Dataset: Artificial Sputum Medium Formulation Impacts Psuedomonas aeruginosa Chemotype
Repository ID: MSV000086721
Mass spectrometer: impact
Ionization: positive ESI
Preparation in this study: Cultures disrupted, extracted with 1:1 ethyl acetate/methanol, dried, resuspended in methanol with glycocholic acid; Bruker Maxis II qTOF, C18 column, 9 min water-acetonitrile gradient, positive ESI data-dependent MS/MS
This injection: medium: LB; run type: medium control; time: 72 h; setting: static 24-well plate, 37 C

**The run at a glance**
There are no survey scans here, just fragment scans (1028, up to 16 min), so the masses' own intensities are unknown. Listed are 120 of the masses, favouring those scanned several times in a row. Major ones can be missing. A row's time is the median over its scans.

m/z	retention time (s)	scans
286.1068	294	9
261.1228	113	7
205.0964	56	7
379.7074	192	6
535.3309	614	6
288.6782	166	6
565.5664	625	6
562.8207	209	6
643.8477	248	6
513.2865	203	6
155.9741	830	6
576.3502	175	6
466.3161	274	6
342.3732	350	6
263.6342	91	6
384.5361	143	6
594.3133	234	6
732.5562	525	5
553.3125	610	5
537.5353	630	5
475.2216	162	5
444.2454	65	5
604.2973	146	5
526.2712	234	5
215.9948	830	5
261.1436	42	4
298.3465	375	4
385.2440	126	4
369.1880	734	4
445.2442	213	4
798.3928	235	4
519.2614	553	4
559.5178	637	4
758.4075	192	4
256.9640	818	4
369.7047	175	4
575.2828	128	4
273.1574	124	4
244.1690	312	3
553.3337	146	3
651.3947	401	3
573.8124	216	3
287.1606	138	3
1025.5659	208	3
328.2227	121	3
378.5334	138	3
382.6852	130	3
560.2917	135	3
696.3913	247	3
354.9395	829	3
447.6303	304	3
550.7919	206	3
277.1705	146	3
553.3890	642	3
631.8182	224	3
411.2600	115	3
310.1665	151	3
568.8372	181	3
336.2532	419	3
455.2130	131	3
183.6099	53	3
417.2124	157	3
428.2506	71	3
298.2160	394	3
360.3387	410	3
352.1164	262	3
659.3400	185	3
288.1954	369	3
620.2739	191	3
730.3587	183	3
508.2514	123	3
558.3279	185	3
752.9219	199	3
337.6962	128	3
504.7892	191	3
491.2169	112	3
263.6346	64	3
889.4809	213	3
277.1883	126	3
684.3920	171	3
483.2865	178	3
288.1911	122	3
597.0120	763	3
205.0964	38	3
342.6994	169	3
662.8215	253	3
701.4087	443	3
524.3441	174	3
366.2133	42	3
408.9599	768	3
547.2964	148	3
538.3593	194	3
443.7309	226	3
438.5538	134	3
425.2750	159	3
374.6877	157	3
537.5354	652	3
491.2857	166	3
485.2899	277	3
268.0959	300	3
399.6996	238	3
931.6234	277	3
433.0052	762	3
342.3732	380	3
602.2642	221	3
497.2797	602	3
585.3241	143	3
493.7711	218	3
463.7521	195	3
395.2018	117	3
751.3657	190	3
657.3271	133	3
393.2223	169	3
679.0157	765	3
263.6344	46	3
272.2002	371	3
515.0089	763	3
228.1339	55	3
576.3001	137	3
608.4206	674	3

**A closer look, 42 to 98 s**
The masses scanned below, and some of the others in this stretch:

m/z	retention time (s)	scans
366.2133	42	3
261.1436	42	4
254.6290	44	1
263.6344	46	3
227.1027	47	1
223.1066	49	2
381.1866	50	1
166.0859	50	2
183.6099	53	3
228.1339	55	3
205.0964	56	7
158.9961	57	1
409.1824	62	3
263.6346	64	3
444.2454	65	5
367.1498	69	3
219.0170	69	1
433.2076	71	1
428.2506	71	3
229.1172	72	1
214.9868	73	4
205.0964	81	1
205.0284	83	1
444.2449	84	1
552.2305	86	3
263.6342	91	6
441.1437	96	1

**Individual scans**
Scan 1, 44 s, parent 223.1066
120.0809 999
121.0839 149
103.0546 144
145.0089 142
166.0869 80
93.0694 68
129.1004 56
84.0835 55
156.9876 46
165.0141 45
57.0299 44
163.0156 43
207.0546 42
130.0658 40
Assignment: Ion C11H15N2O3+, likely [M+H]+ of C11H14N2O3; structure open. Class: Carboxylic acids and derivatives.
Structure candidates for C11H14N2O3 [M+H]+, most likely first:
  Glycyl-phenylalanine, NCC(=O)NC(Cc1ccccc1)C(=O)O 0.25
  2-acetamido-N-hydroxy-3-phenylpropanamide, CC(=O)NC(Cc1ccccc1)C(=O)NO 0.04
  2-(methylcarbamoylamino)-3-phenylpropanoic acid, CNC(=O)NC(Cc1ccccc1)C(=O)O 0.03
  other 0.68
Peaks:
  93.0694 = C7H9+
  103.0546 = C8H7+
  120.0809 = C8H10N+
  130.0658 = C9H8N+ (loss of C2H7NO3)
  166.0869 = C9H12NO2+ (loss of C2H3NO)

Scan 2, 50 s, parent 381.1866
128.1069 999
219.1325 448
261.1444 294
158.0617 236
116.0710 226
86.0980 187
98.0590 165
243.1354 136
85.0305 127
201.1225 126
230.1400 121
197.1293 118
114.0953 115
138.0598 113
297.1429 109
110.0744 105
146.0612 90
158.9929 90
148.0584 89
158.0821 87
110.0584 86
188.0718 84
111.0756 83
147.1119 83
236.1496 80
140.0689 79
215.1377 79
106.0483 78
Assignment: Ion formula probably C15H29N2O9+. A better scan would help confirm this.
Peaks:
  98.0590 = C5H8NO+
  116.0710 = C5H10NO2+
  128.1069 = C7H14NO+
  147.1119 = C6H15N2O2+
  158.9929 = C5H3O6+
  197.1293 = C10H17N2O2+
  201.1225 = C9H17N2O3+
  236.1496 = C10H22NO5+
  261.1444 = C11H21N2O5+
  297.1429 = C14H21N2O5+

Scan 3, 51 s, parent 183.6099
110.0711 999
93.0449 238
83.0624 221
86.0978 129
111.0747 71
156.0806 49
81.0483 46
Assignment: No formula scored well. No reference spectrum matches.

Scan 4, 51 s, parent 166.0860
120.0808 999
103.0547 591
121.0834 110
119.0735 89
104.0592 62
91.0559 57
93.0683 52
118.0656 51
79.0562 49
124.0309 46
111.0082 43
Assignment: Likely Phenylalanine, NC(Cc1ccccc1)C(=O)O (C9H11NO2, [M+H]+). A better scan would help confirm this.
Structure candidates for C9H11NO2 [M+H]+, most likely first:
  Phenylalanine, NC(Cc1ccccc1)C(=O)O 0.75
  2-amino-2-cyclohepta-2,4,6-trien-1-ylacetic acid, NC(C(=O)O)C1C=CC=CC=C1 0.06
  other 0.19
Peaks:
  103.0547 = C8H7+ (loss of CH5NO2)
  118.0656 = C8H8N+ (loss of CH4O2)
  120.0808 = C8H10N+ phenylalanine immonium

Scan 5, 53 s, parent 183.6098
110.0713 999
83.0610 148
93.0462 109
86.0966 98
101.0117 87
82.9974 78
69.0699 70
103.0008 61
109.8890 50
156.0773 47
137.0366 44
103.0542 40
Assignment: No formula scored well. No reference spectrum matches.

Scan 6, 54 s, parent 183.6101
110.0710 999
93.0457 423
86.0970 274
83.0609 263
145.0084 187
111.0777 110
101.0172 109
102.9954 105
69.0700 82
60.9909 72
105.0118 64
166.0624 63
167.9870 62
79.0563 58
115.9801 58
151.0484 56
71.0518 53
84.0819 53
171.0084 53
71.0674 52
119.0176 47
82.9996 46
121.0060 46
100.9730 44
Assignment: No formula scored well. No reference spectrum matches.

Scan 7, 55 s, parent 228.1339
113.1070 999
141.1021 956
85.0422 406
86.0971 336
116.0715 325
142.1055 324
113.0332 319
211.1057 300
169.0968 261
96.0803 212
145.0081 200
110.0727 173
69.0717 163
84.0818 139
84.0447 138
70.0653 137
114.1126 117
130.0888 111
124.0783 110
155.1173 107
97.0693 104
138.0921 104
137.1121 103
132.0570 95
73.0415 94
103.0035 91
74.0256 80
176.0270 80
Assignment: Ion formula probably C10H18N3O3+. This spectrum alone may not be enough to confirm it.
Structure candidates for C10H17N3O3 [M+H]+, most likely first:
  Cordycedipeptide A, CCC(C)C1NC(=O)C(CC(N)=O)NC1=O 0.28
  CC(C)CC1NC(=O)C(CC(N)=O)NC1=O 0.13
  other 0.59
Peaks:
  70.0653 = C4H8N+
  84.0447 = C4H6NO+
  86.0971 = C5H12N+
  96.0803 = C6H10N+
  113.1070 = C6H13N2+
  138.0921 = C8H12NO+ (loss of C2H6N2O2)
  141.1021 = C7H13N2O+ (loss of C3H5NO2)
  155.1173 = C8H15N2O+ (loss of C2H3NO2)
  169.0968 = C8H13N2O2+ (loss of C2H5NO)

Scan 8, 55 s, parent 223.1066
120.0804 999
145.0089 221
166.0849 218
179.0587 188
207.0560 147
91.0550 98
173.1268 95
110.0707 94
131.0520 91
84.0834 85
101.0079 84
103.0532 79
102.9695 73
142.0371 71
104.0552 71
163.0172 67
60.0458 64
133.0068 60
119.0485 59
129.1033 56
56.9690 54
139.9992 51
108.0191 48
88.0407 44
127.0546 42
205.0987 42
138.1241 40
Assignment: Tentatively Glycyl-phenylalanine, NCC(=O)NC(Cc1ccccc1)C(=O)O or a related isomer (C11H14N2O3, [M+H]+). Class: Carboxylic acids and derivatives.
Structure candidates for C11H14N2O3 [M+H]+, most likely first:
  Glycyl-phenylalanine, NCC(=O)NC(Cc1ccccc1)C(=O)O 0.36
  other 0.64
Peaks:
  91.0550 = C7H7+
  103.0532 = C8H7+
  119.0485 = C8H7O+
  120.0804 = C8H10N+
  127.0546 = C10H7+

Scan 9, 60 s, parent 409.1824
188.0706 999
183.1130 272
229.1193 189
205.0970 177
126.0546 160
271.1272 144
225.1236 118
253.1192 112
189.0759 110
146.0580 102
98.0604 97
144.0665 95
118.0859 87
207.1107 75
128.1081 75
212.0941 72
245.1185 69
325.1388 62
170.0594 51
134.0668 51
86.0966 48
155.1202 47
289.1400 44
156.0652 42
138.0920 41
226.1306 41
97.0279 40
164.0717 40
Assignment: Neutral losses: C6H12O6 to 229.1193. Low-mass fragments fit 118.0859 C5H12NO2+, 98.0604 C5H8NO+. No formula scored well. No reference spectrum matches.

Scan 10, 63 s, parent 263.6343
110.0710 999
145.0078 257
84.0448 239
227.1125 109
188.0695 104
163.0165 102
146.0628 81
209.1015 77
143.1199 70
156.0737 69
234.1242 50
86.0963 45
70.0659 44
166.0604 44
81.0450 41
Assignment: No formula scored well. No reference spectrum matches.

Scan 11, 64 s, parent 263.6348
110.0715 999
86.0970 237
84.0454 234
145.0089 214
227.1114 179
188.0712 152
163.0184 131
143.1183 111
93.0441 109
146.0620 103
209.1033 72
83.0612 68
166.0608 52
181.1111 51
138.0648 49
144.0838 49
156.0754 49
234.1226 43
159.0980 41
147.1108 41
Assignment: No formula scored well. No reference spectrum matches.

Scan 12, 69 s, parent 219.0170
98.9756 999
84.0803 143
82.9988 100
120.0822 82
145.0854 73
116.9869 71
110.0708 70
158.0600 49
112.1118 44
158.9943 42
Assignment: Reads as inorganic or metal-containing ion. A better scan would help confirm this.

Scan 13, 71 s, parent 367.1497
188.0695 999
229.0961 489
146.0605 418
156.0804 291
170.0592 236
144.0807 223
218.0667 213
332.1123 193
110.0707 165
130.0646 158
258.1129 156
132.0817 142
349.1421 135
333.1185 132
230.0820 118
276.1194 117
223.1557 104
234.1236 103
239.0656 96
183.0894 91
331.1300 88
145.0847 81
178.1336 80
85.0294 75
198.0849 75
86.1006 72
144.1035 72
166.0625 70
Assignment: Tentatively 1-beta-D-Glucopyranosyl-L-tryptophan, NC(Cc1cn(C2OC(CO)C(O)C(O)C2O)c2ccccc12)C(=O)O (C17H22N2O7, [M+H]+). Class: Nucleoside and nucleotide analogues.
Structure candidates for C17H22N2O7 [M+H]+, most likely first:
  1-beta-D-Glucopyranosyl-L-tryptophan, NC(Cc1cn(C2OC(CO)C(O)C(O)C2O)c2ccccc12)C(=O)O 0.68
  Tryptophan 2-C-mannoside, NC(Cc1c(C2OC(CO)C(O)C(O)C2O)[nH]c2ccccc12)C(=O)O 0.09
  other 0.23
Peaks:
  130.0646 = C9H8N+
  132.0817 = C9H10N+
  144.0807 = C10H10N+
  146.0605 = C9H8NO+
  156.0804 = C11H10N+
  170.0592 = C11H8NO+
  188.0695 = C11H10NO2+
  218.0667 = C8H12NO6+
  223.1557 = C13H21NO2+•
  229.0961 = C13H13N2O2+
  230.0820 = C13H12NO3+
  239.0656 = C10H11N2O5+
  258.1129 = C15H16NO3+
  331.1300 = C17H19N2O5+ (loss of 2 H2O)
  332.1123 = C17H18NO6+ (loss of H2O + NH3)

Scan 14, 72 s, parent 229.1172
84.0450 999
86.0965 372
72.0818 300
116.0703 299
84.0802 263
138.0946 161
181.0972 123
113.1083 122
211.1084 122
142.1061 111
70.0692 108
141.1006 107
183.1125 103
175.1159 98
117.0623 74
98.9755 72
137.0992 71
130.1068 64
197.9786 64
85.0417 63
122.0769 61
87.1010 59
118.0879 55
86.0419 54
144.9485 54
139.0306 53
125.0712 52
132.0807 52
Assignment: Tentatively Pyroglutamylvaline, CC(C)C(NC(=O)C1CCC(=O)N1)C(=O)O or a related isomer (C10H16N2O4, [M+H]+). Class: Carboxylic acids and derivatives.
Structure candidates for C10H16N2O4 [M+H]+, most likely first:
  Pyroglutamylvaline, CC(C)C(NC(=O)C1CCC(=O)N1)C(=O)O 0.23
  other 0.77
Peaks:
  84.0450 = C4H6NO+
  84.0802 = C5H10N+
  86.0965 = C5H12N+
  116.0703 = C5H10NO2+
  125.0712 = C6H9N2O+
  132.0807 = C9H10N+
  181.0972 = C9H13N2O2+ (loss of CH4O2)
  183.1125 = C9H15N2O2+ (loss of CH2O2)
  211.1084 = C10H15N2O3+ (loss of H2O)

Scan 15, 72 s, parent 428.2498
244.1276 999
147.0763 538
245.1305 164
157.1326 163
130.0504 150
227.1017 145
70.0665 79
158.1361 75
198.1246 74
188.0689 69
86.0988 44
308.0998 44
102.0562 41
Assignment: The ion is C19H34N5O6+. A better scan would help confirm this.

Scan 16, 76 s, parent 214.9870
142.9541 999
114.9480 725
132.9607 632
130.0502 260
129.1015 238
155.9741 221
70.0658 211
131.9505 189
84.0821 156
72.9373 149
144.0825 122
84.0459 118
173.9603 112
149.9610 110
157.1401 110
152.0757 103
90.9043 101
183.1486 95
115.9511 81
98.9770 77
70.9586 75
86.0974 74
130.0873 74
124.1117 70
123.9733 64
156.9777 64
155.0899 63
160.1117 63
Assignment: Reads as inorganic or metal-containing ion. A better scan would help confirm this.

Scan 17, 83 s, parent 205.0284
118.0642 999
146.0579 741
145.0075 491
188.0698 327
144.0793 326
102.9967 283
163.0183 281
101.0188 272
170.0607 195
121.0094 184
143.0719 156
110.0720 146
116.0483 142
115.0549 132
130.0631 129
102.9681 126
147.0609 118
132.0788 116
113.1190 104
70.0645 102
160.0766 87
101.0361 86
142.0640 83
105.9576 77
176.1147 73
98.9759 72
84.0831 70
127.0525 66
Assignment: Likely calcium adduct ion: CaC8H9N2O2+.

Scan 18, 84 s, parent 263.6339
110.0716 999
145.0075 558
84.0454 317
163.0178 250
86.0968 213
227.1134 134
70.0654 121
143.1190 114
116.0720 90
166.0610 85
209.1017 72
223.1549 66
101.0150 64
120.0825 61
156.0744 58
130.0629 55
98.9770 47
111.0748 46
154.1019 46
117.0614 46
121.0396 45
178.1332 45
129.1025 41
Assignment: No formula scored well. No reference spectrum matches.

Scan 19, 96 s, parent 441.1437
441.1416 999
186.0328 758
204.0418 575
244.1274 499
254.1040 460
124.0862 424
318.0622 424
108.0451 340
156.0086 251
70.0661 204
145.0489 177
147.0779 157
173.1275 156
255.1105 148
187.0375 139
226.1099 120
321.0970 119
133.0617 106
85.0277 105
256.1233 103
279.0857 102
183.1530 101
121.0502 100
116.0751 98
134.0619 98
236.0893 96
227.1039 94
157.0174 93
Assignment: Ion C18H25N4O7S+, likely [M+H]+ of C18H24N4O7S; structure open. Class: Benzene and substituted derivatives.
Structure candidates for C18H24N4O7S [M+H]+, most likely first:
  Cc1cc(C)nc(NS(=O)(=O)c2ccc(NC3OC(CO)C(O)C(O)C3O)cc2)n1 0.60
  other 0.40
Peaks:
  85.0277 = C4H5O2+
  108.0451 = C6H6NO+
  124.0862 = C6H10N3+
  145.0489 = C6H9O4+
  157.0174 = C4H5N4OS+
  173.1275 = C8H17N2O2+
  204.0418 = C11H8O4+•
  244.1274 = C16H20S+•
  255.1105 = C12H17NO5+•
  256.1233 = C12H20N2O2S+•
  279.0857 = C14H15O6+
  318.0622 = C10H14N4O6S+•
  441.1416 = precursor

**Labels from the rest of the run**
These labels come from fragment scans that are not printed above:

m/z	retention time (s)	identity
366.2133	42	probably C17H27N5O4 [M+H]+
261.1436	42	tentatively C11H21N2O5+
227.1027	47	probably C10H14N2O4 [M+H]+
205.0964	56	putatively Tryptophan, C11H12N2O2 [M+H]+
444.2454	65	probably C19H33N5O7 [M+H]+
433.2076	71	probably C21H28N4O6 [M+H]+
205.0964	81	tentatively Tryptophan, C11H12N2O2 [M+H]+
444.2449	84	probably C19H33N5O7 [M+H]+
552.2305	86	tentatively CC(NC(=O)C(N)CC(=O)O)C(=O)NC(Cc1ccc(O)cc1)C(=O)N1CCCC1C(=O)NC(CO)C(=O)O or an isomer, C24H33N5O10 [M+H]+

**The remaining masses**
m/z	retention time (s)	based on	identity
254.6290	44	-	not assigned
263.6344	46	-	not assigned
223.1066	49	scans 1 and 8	tentatively Glycyl-phenylalanine or an isomer, C11H14N2O3 [M+H]+
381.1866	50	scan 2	tentatively C15H29N2O9+
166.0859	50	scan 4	likely Phenylalanine, C9H11NO2 [M+H]+
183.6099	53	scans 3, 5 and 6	not assigned
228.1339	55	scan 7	tentatively C10H18N3O3+
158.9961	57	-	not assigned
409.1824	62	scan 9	not assigned
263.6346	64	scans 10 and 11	not assigned
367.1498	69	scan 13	tentatively 1-beta-D-Glucopyranosyl-L-tryptophan, C17H22N2O7 [M+H]+
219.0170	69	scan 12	probably an inorganic or metal-containing ion
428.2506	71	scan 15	probably C19H34N5O6+
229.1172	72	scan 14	tentatively Pyroglutamylvaline or an isomer, C10H16N2O4 [M+H]+
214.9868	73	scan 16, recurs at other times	probably an inorganic or metal-containing ion (perhaps background, or a peak's tail)
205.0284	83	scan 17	probably a calcium adduct ion
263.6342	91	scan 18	not assigned
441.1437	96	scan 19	probably C18H24N4O7S [M+H]+